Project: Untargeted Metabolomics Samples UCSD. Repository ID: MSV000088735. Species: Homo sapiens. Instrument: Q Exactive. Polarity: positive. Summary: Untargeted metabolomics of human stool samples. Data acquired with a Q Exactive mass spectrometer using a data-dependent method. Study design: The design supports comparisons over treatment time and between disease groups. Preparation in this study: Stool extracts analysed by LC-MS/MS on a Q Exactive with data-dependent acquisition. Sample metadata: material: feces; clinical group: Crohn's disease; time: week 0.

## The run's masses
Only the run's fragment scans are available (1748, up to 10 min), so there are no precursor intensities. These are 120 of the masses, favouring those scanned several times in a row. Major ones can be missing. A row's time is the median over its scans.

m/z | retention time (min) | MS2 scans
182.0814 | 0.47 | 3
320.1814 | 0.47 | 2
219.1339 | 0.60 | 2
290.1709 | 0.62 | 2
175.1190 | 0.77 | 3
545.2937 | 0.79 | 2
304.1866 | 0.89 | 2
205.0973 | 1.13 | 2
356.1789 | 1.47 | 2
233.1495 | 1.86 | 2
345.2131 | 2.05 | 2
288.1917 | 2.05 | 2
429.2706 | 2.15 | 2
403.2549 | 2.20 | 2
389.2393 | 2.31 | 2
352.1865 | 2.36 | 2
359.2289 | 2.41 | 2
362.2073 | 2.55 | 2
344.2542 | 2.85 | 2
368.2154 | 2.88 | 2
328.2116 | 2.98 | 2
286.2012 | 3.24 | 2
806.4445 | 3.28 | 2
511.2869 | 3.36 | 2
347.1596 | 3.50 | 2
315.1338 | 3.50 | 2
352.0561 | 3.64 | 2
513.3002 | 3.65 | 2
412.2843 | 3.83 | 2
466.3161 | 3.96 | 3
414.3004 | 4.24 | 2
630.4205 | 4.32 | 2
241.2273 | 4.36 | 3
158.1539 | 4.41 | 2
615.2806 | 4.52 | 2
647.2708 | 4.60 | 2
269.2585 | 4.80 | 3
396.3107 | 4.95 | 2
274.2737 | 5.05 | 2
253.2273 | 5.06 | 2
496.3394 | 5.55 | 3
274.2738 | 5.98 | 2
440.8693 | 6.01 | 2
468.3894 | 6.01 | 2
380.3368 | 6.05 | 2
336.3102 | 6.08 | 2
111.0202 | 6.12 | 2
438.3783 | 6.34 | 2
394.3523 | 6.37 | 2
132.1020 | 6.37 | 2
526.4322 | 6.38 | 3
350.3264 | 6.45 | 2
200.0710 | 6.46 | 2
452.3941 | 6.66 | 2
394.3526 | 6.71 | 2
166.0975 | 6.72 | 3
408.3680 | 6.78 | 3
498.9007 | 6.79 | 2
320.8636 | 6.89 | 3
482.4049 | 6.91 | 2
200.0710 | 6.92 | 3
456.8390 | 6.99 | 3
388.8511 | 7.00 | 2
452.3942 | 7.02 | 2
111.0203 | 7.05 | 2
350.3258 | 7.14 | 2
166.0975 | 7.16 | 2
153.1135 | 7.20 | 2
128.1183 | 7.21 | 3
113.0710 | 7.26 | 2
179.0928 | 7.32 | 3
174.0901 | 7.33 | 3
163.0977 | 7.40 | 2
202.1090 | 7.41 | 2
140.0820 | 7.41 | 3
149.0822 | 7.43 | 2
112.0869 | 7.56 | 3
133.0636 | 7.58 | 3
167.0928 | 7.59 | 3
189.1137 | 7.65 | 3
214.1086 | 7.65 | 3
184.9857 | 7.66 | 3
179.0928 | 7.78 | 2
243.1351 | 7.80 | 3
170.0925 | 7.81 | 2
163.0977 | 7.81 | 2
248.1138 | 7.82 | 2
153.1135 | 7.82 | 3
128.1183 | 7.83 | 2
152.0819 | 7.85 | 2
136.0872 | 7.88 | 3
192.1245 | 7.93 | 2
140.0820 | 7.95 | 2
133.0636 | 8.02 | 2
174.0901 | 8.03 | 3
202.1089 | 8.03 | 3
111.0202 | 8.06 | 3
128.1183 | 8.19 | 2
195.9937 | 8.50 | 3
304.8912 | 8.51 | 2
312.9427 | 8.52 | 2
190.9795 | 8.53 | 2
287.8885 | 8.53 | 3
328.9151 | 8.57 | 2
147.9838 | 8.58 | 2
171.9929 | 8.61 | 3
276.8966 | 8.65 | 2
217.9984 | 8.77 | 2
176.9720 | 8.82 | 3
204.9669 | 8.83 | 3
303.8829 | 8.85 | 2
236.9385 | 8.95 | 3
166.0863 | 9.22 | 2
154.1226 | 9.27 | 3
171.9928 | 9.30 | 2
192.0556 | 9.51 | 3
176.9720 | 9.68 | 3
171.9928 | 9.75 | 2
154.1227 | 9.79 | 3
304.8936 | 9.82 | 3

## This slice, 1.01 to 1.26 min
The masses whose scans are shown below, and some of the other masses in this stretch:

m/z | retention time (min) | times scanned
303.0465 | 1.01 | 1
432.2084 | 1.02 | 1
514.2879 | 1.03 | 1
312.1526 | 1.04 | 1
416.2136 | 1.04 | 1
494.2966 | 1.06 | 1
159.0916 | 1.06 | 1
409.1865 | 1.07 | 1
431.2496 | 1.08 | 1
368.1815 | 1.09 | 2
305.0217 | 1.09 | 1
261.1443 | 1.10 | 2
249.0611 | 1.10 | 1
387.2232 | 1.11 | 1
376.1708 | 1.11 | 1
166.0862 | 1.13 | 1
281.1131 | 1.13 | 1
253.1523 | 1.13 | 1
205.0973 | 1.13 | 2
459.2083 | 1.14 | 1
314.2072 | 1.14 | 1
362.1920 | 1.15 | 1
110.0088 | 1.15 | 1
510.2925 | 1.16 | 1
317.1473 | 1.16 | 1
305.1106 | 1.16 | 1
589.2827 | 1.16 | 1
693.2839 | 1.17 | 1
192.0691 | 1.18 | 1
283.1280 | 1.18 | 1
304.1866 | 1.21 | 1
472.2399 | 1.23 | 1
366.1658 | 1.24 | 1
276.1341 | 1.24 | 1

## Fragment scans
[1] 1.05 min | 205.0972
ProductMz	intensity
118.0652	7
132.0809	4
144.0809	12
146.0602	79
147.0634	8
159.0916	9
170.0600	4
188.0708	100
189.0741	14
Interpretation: Level 2: Tryptophan | C11H12N2O2 | [M+H]+ | NC(Cc1c[nH]c2ccccc12)C(=O)O Ambiguous: O=C(O)CNCc1c[nH]c2ccccc12 fits too. Belongs to Organoheterocyclic compounds / Indoles and derivatives.
Peak formulas, by exact mass: 188.0708 C11H10NO2+ (NH3 lost) | 170.0600 C11H8NO+ (H2O + NH3 lost) | 159.0916 C10H11N2+ (CH2O2 lost) | 146.0602 C9H8NO+ (C2H5NO lost) | 144.0809 C10H10N+ (CH3NO2 lost) | 132.0809 C9H10N+ (C2H3NO2 lost) | 118.0652 C8H8N+ (C3H5NO2 lost)

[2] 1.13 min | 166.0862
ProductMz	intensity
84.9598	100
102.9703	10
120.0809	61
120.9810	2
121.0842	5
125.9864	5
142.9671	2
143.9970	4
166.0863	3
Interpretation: The ion is C9H12NO2+. A better scan would help confirm this. Some main peaks are unassigned, so the spectrum may be mixed.

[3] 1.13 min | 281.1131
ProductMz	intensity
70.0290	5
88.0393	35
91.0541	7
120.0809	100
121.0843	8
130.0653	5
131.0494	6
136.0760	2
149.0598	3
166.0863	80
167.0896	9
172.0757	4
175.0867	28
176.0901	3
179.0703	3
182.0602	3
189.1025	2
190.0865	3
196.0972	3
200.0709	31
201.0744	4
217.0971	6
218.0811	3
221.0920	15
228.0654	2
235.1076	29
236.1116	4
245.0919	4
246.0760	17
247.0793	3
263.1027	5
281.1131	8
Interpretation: Level 2: Asp-Phe | C13H16N2O5 | [M+H]+ | NC(CC(=O)O)C(O)=NC(Cc1ccccc1)C(=O)O. Belongs to Organic acids and derivatives > Carboxylic acids and derivatives.
Peak formulas, by exact mass: 281.1131 C13H17N2O5+ (precursor) | 263.1027 C13H15N2O4+ (H2O lost) | 246.0760 C13H12NO4+ (H2O + NH3 lost) | 245.0919 C13H13N2O3+ (2 H2O lost) | 235.1076 C12H15N2O3+ (CH2O2 lost) | 228.0654 C13H10NO3+ (2 H2O + NH3 lost) | 221.0920 C11H13N2O3+ (piece *C(N)C(O)=NC(Cc1ccccc1)C(=O)O) | 218.0811 C12H12NO3+ (CH5NO2 lost) | 217.0971 C12H13N2O2+ (CH2O2 + H2O lost) | 200.0709 C12H10NO2+ | 190.0865 C11H12NO2+ (C2H5NO3 lost) | 189.1025 C11H13N2O+ (C2H4O4 lost) | 182.0602 C12H8NO+ | 175.0867 C10H11N2O+ | 172.0757 C11H10NO+ | 166.0863 C9H12NO2+ | 149.0598 C9H9O2+ (piece *C(Cc1ccccc1)C(=O)O) | 131.0494 C9H7O+ | 130.0653 C9H8N+ | 120.0809 C8H10N+ phenylalanine immonium | 91.0541 C7H7+ benzyl/tropylium | 88.0393 C3H6NO2+ | 70.0290 C3H4NO+

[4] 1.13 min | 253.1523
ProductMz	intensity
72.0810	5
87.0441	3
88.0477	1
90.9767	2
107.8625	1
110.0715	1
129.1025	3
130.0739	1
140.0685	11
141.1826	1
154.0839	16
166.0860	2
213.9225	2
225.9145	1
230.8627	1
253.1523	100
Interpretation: Likely formula C11H22N2O3 ([M+Na]+, ion C11H22N2NaO3+). (p = 0.96). Class: Carboxylic acids and derivatives.
Chance of each structure for C11H22N2O3 [M+Na]+: Leucylvaline, CC(C)CC(N)C(=O)NC(C(=O)O)C(C)C, p=0.06 | Valylleucine, CC(C)CC(NC(=O)C(N)C(C)C)C(=O)O, p=0.06 | ValylIsoleucine, CCC(C)C(NC(=O)C(N)C(C)C)C(=O)O, p=0.06 | not listed, p=0.82
Peak formulas, by exact mass: 253.1523 C11H22N2NaO3+ (precursor) | 166.0860 C9H12NO2+ | 154.0839 C6H13NNaO2+ (C5H9NO lost) | 140.0685 C5H11NNaO2+ | 129.1025 C6H13N2O+ | 87.0441 C4H7O2+ | 72.0810 C4H10N+

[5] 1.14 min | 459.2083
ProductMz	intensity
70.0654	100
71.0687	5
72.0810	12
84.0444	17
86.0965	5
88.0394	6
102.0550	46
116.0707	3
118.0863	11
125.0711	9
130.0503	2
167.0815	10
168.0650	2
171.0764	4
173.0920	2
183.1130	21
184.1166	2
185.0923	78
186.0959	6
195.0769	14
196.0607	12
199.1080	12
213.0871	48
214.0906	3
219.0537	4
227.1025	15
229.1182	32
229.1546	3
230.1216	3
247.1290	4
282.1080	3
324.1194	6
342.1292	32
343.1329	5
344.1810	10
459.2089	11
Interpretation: Likely formula C19H30N4O9 ([M+H]+, ion C19H31N4O9+). (p = 1.00). Class: Polypeptides.
Chance of each structure for C19H30N4O9 [M+H]+: CC(C)C(NC(=O)C(CCC(=O)O)NC(=O)C1CCCN1C(=O)C(N)CC(=O)O)C(=O)O (in silico), p=0.15 | not listed, p=0.85
Peak formulas, by exact mass: 459.2089 C19H31N4O9+ (precursor) | 344.1810 C15H26N3O6+ | 342.1292 C14H20N3O7+ | 324.1194 C14H18N3O6+ | 229.1182 C10H17N2O4+ | 227.1025 C10H15N2O4+ | 213.0871 C9H13N2O4+ | 199.1080 C9H15N2O3+ | 196.0607 C9H10NO4+ | 195.0769 C9H11N2O3+ | 185.0923 C8H13N2O3+ | 183.1130 C9H15N2O2+ | 167.0815 C8H11N2O2+ | 125.0711 C6H9N2O+ | 118.0863 C5H12NO2+ | 102.0550 C4H8NO2+ | 88.0394 C3H6NO2+ | 86.0965 C5H12N+ | 84.0444 C4H6NO+ | 72.0810 C4H10N+ | 70.0654 C4H8N+

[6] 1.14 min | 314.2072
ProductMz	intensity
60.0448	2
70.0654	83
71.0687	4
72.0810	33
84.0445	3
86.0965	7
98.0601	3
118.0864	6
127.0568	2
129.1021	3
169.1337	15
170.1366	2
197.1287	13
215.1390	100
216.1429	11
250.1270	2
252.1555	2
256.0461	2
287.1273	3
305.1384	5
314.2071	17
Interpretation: Tentatively Val-Pro-Val, CC(C)C(N)C(=O)N1CCCC1C(=O)NC(C(=O)O)C(C)C or a related isomer (C15H27N3O4, [M+H]+). (p = 0.56).
Peak formulas, by exact mass: 314.2071 C15H28N3O4+ (precursor) | 215.1390 C10H19N2O3+ (C5H9NO lost) | 197.1287 C10H17N2O2+ | 169.1337 C9H17N2O+ | 118.0864 C5H12NO2+ | 86.0965 C5H12N+ | 72.0810 C4H10N+ | 70.0654 C4H8N+

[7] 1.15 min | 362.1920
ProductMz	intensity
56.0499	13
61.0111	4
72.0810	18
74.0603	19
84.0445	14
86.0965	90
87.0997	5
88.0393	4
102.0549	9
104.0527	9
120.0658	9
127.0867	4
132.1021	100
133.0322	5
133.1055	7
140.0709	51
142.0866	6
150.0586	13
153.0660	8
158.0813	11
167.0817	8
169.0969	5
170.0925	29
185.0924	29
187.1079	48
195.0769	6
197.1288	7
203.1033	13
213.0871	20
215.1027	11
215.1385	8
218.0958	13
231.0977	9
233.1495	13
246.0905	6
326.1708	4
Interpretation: Likely formula C15H27N3O7 ([M+H]+, ion C15H28N3O7+). (p = 0.91).
Peak formulas, by exact mass: 233.1495 C10H21N2O4+ | 231.0977 C9H15N2O5+ | 215.1385 C10H19N2O3+ | 215.1027 C9H15N2O4+ | 213.0871 C9H13N2O4+ | 203.1033 C8H15N2O4+ | 197.1288 C10H17N2O2+ | 195.0769 C9H11N2O3+ | 187.1079 C8H15N2O3+ | 185.0924 C8H13N2O3+ | 170.0925 C7H12N3O2+ | 169.0969 C8H13N2O2+ | 167.0817 C8H11N2O2+ | 158.0813 C7H12NO3+ | 153.0660 C7H9N2O2+ | 142.0866 C7H12NO2+ | 140.0709 C7H10NO2+ | 132.1021 C6H14NO2+ | 127.0867 C6H11N2O+ | 120.0658 C4H10NO3+ | 102.0549 C4H8NO2+ | 88.0393 C3H6NO2+ | 86.0965 C5H12N+ | 84.0445 C4H6NO+ | 74.0603 C3H8NO+ | 72.0810 C4H10N+ | 56.0499 C3H6N+

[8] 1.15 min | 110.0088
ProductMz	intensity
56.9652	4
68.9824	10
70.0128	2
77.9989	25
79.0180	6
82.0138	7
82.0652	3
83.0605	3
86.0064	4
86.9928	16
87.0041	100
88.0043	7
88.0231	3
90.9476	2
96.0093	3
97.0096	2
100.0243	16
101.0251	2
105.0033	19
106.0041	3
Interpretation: Likely magnesium adduct ion: MgC3H4NO2+. (p = 0.94)

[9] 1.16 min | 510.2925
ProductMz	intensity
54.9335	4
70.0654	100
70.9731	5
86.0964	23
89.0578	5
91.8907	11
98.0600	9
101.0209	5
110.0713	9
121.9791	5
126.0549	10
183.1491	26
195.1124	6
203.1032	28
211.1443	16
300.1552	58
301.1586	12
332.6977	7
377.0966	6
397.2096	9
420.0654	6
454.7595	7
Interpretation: Likely formula C24H39N5O7 ([M+H]+, ion C24H40N5O7+). (p = 0.92). Class: Polypeptides.
Peak formulas, by exact mass: 300.1552 C13H22N3O5+ | 211.1443 C11H19N2O2+ | 203.1032 C8H15N2O4+ | 195.1124 C10H15N2O2+ | 183.1491 C10H19N2O+ | 126.0549 C6H8NO2+ | 110.0713 C5H8N3+ | 98.0600 C5H8NO+ | 86.0964 C5H12N+ | 70.0654 C4H8N+

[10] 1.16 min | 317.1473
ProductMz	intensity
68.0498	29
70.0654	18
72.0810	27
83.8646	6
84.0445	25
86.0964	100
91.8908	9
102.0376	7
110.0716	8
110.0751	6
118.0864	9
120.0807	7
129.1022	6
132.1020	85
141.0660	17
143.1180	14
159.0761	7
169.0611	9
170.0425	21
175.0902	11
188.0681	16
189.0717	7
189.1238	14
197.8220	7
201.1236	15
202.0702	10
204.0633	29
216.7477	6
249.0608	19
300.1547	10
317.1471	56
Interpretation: Likely formula C15H22N2O4 ([M+Na]+, ion C15H22N2NaO4+). (p = 0.89). Class: Carboxylic acids and derivatives. This ion alone may not settle the call.
Peak formulas, by exact mass: 317.1471 C15H22N2NaO4+ (precursor) | 204.0633 C9H11NNaO3+ | 201.1236 C9H17N2O3+ | 189.1238 C8H17N2O3+ | 188.0681 C9H11NNaO2+ | 170.0425 C5H9NNaO4+ | 169.0611 C7H9N2O3+ | 159.0761 C6H11N2O3+ | 143.1180 C7H15N2O+ | 141.0660 C6H9N2O2+ | 132.1020 C6H14NO2+ | 129.1022 C6H13N2O+ | 120.0807 C8H10N+ | 118.0864 C5H12NO2+ | 86.0964 C5H12N+ | 84.0445 C4H6NO+ | 72.0810 C4H10N+ | 70.0654 C4H8N+ | 68.0498 C4H6N+

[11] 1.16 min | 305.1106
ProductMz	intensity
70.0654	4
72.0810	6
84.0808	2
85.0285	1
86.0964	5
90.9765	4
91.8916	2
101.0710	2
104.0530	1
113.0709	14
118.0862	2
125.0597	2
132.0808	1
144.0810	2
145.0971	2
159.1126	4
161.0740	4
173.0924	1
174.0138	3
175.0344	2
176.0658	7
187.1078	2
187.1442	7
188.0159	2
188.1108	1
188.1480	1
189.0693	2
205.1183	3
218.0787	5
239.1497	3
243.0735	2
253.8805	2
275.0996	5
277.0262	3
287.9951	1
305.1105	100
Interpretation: Likely formula C13H18N2O5 ([M+Na]+, ion C13H18N2NaO5+). (p = 0.89). Class: Carboxylic acids and derivatives. This ion alone may not settle the call.
Peak formulas, by exact mass: 305.1105 C13H18N2NaO5+ (precursor) | 275.0996 C12H16N2NaO4+ (CH2O lost) | 243.0735 C11H12N2NaO3+ (C2H6O2 lost) | 218.0787 C10H13NNaO3+ (C3H5NO2 lost) | 187.1078 C8H15N2O3+ | 175.0344 C5H7N2O5+ | 173.0924 C7H13N2O3+ | 159.1126 C7H15N2O2+ | 145.0971 C6H13N2O2+ | 144.0810 C10H10N+ | 132.0808 C9H10N+ | 125.0597 C7H9O2+ | 118.0862 C5H12NO2+ | 113.0709 C5H9N2O+ | 101.0710 C4H9N2O+ | 86.0964 C5H12N+ | 85.0285 C4H5O2+ | 84.0808 C5H10N+ | 72.0810 C4H10N+ | 70.0654 C4H8N+

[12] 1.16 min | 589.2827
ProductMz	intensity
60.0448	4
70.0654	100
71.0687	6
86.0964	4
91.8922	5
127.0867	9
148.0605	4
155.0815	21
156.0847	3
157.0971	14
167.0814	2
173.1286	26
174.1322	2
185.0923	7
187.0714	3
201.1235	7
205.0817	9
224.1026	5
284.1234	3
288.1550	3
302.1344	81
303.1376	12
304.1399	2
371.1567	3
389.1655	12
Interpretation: Likely formula C24H40N6O11 ([M+H]+, ion C24H41N6O11+). (p = 0.99). Class: Polypeptides.
Peak formulas, by exact mass: 302.1344 C12H20N3O6+ | 224.1026 C10H14N3O3+ | 205.0817 C7H13N2O5+ | 201.1235 C9H17N2O3+ | 185.0923 C8H13N2O3+ | 173.1286 C8H17N2O2+ | 157.0971 C7H13N2O2+ | 155.0815 C7H11N2O2+ | 148.0605 C5H10NO4+ | 127.0867 C6H11N2O+ | 70.0654 C4H8N+

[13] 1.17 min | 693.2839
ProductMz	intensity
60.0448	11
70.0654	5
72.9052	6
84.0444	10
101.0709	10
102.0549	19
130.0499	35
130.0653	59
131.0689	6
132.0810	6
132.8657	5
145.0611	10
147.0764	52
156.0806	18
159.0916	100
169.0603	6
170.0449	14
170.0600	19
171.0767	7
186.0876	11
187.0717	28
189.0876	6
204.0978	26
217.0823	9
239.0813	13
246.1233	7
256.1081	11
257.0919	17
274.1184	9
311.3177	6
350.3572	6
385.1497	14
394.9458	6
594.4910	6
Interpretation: Small ions: 171.0767 C7H11N2O3+, 170.0449 C7H8NO4+, 159.0916 C10H11N2+, 156.0806 C11H10N+, 147.0764 C5H11N2O3+, 145.0611 C5H9N2O3+, 132.0810 C9H10N+, 130.0653 C9H8N+, 130.0499 C5H8NO3+, 102.0549 C4H8NO2+, 101.0709 C4H9N2O+, 84.0444 C4H6NO+, 60.0448 C2H6NO+. Often a marker: 159.0916 (tryptophan immonium), 130.0653 (indole methylene); isomers are possible. No formula scored well. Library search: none.

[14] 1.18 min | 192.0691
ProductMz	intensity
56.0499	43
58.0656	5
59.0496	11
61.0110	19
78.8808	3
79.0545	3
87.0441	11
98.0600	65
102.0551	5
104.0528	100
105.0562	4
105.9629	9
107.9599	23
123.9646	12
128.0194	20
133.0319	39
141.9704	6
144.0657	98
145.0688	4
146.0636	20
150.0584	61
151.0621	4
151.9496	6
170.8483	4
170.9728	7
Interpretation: [M+H]+ of N-acetyl-dl-methionine (C7H13NO3S); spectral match. CSCCC(NC(C)=O)C(=O)O Alternative with the same formula: CCCC(=O)NC(CS)C(=O)O. (Organic acids and derivatives > Carboxylic acids and derivatives).
Peak formulas, by exact mass: 150.0584 C5H12NO2S+ (C2H2O lost) | 146.0636 C6H12NOS+ (CH2O2 lost) | 144.0657 C6H10NO3+ (CH4S lost) | 133.0319 C5H9O2S+ (C2H5NO lost) | 104.0528 C4H10NS+ (C3H4O3 lost) | 102.0551 C4H8NO2+ (C3H6OS lost) | 98.0600 C5H8NO+ (C2H6O2S lost) | 61.0110 C2H5S+ | 56.0499 C3H6N+

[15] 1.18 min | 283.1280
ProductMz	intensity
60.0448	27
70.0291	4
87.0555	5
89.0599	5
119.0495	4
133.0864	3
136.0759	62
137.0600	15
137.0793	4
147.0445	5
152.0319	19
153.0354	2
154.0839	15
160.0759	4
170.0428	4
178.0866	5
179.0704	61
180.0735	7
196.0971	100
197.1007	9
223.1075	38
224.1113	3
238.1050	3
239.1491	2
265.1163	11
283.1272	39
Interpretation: Comes out with scan 11, and the two masses fit one molecule, C13H18N2O5, as [M+Na]+ there and [M+H]+ here. So this ion is probably C13H19N2O5+.
Peak formulas, by exact mass: 283.1272 C13H19N2O5+ (precursor) | 223.1075 C11H15N2O3+ (C2H4O2 lost) | 196.0971 C10H14NO3+ (C3H5NO2 lost) | 179.0704 C10H11O3+ | 178.0866 C10H12NO2+ | 160.0759 C10H10NO+ | 147.0445 C9H7O2+ | 137.0600 C8H9O2+ | 136.0759 C8H10NO+ | 119.0495 C8H7O+ | 87.0555 C3H7N2O+ | 60.0448 C2H6NO+

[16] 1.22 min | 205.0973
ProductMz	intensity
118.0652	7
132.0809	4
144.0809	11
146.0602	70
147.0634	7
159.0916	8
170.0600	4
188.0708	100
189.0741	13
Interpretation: C11H12N2O2, seen as [M+H]+. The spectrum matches Tryptophan, O=C(O)C(N)Cc1c[nH]c2ccccc12 (MSI level 2). Ambiguous: O=C(O)CNCc1c[nH]c2ccccc12 fits too. Compound class: Indoles and derivatives.
Peak formulas, by exact mass: 188.0708 C11H10NO2+ (NH3 lost) | 170.0600 C11H8NO+ (H2O + NH3 lost) | 159.0916 C10H11N2+ (CH2O2 lost) | 146.0602 C9H8NO+ (C2H5NO lost) | 144.0809 C10H10N+ (CH3NO2 lost) | 132.0809 C9H10N+ (C2H3NO2 lost) | 118.0652 C8H8N+ (C3H5NO2 lost)

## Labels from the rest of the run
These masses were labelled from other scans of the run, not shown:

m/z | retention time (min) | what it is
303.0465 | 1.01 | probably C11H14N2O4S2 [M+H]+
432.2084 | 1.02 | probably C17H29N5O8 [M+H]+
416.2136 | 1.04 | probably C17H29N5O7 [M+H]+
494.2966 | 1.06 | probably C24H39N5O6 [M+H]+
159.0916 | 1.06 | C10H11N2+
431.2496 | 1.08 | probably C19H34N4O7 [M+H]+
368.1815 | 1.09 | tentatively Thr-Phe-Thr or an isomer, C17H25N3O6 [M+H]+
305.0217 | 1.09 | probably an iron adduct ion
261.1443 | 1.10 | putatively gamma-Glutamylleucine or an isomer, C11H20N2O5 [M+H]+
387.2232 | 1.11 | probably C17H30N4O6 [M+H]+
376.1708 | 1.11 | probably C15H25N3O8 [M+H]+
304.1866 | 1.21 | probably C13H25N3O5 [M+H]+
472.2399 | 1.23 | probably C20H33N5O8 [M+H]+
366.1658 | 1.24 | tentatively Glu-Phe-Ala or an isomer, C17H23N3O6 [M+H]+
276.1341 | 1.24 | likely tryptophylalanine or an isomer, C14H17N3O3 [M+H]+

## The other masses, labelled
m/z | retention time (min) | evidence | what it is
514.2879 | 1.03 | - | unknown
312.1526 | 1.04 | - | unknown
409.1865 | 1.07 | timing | probably [2M+H]+ of the molecule that gives 205.0973 (putatively Tryptophan or an isomer)
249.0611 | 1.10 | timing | probably [M+2Na-H]+ of the molecule that gives 205.0973 (putatively Tryptophan or an isomer)
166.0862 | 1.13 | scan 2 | probably C9H12NO2+ (the spectrum may be mixed)
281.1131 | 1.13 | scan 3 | putatively Asp-Phe, C13H16N2O5 [M+H]+
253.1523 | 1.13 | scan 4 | probably C11H22N2O3 [M+Na]+
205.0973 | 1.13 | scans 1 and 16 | putatively Tryptophan or an isomer, C11H12N2O2 [M+H]+
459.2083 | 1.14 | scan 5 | probably C19H30N4O9 [M+H]+
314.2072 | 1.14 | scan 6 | tentatively Val-Pro-Val or an isomer, C15H27N3O4 [M+H]+
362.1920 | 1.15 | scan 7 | probably C15H27N3O7 [M+H]+
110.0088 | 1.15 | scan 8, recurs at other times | probably a magnesium adduct ion (perhaps background, or a peak's tail)
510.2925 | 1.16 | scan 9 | probably C24H39N5O7 [M+H]+
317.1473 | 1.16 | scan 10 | probably C15H22N2O4 [M+Na]+
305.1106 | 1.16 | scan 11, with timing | probably [M+Na]+ of the molecule that gives 283.1280 (C13H18N2O5)
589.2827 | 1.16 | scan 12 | probably C24H40N6O11 [M+H]+
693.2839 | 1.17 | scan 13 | unknown
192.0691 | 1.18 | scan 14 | putatively N-acetyl-dl-methionine or an isomer, C7H13NO3S [M+H]+
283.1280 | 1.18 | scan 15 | probably C13H18N2O5 [M+H]+

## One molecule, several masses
- At 1.13 min, 3 masses probably come from one molecule, putatively Tryptophan or an isomer (C11H12N2O2): 205.0973 [M+H]+, 249.0611 [M+2Na-H]+ and 409.1865 [2M+H]+.
- At 1.18 min, 2 masses probably come from one molecule, C13H18N2O5: 283.1280 [M+H]+ and 305.1106 [M+Na]+.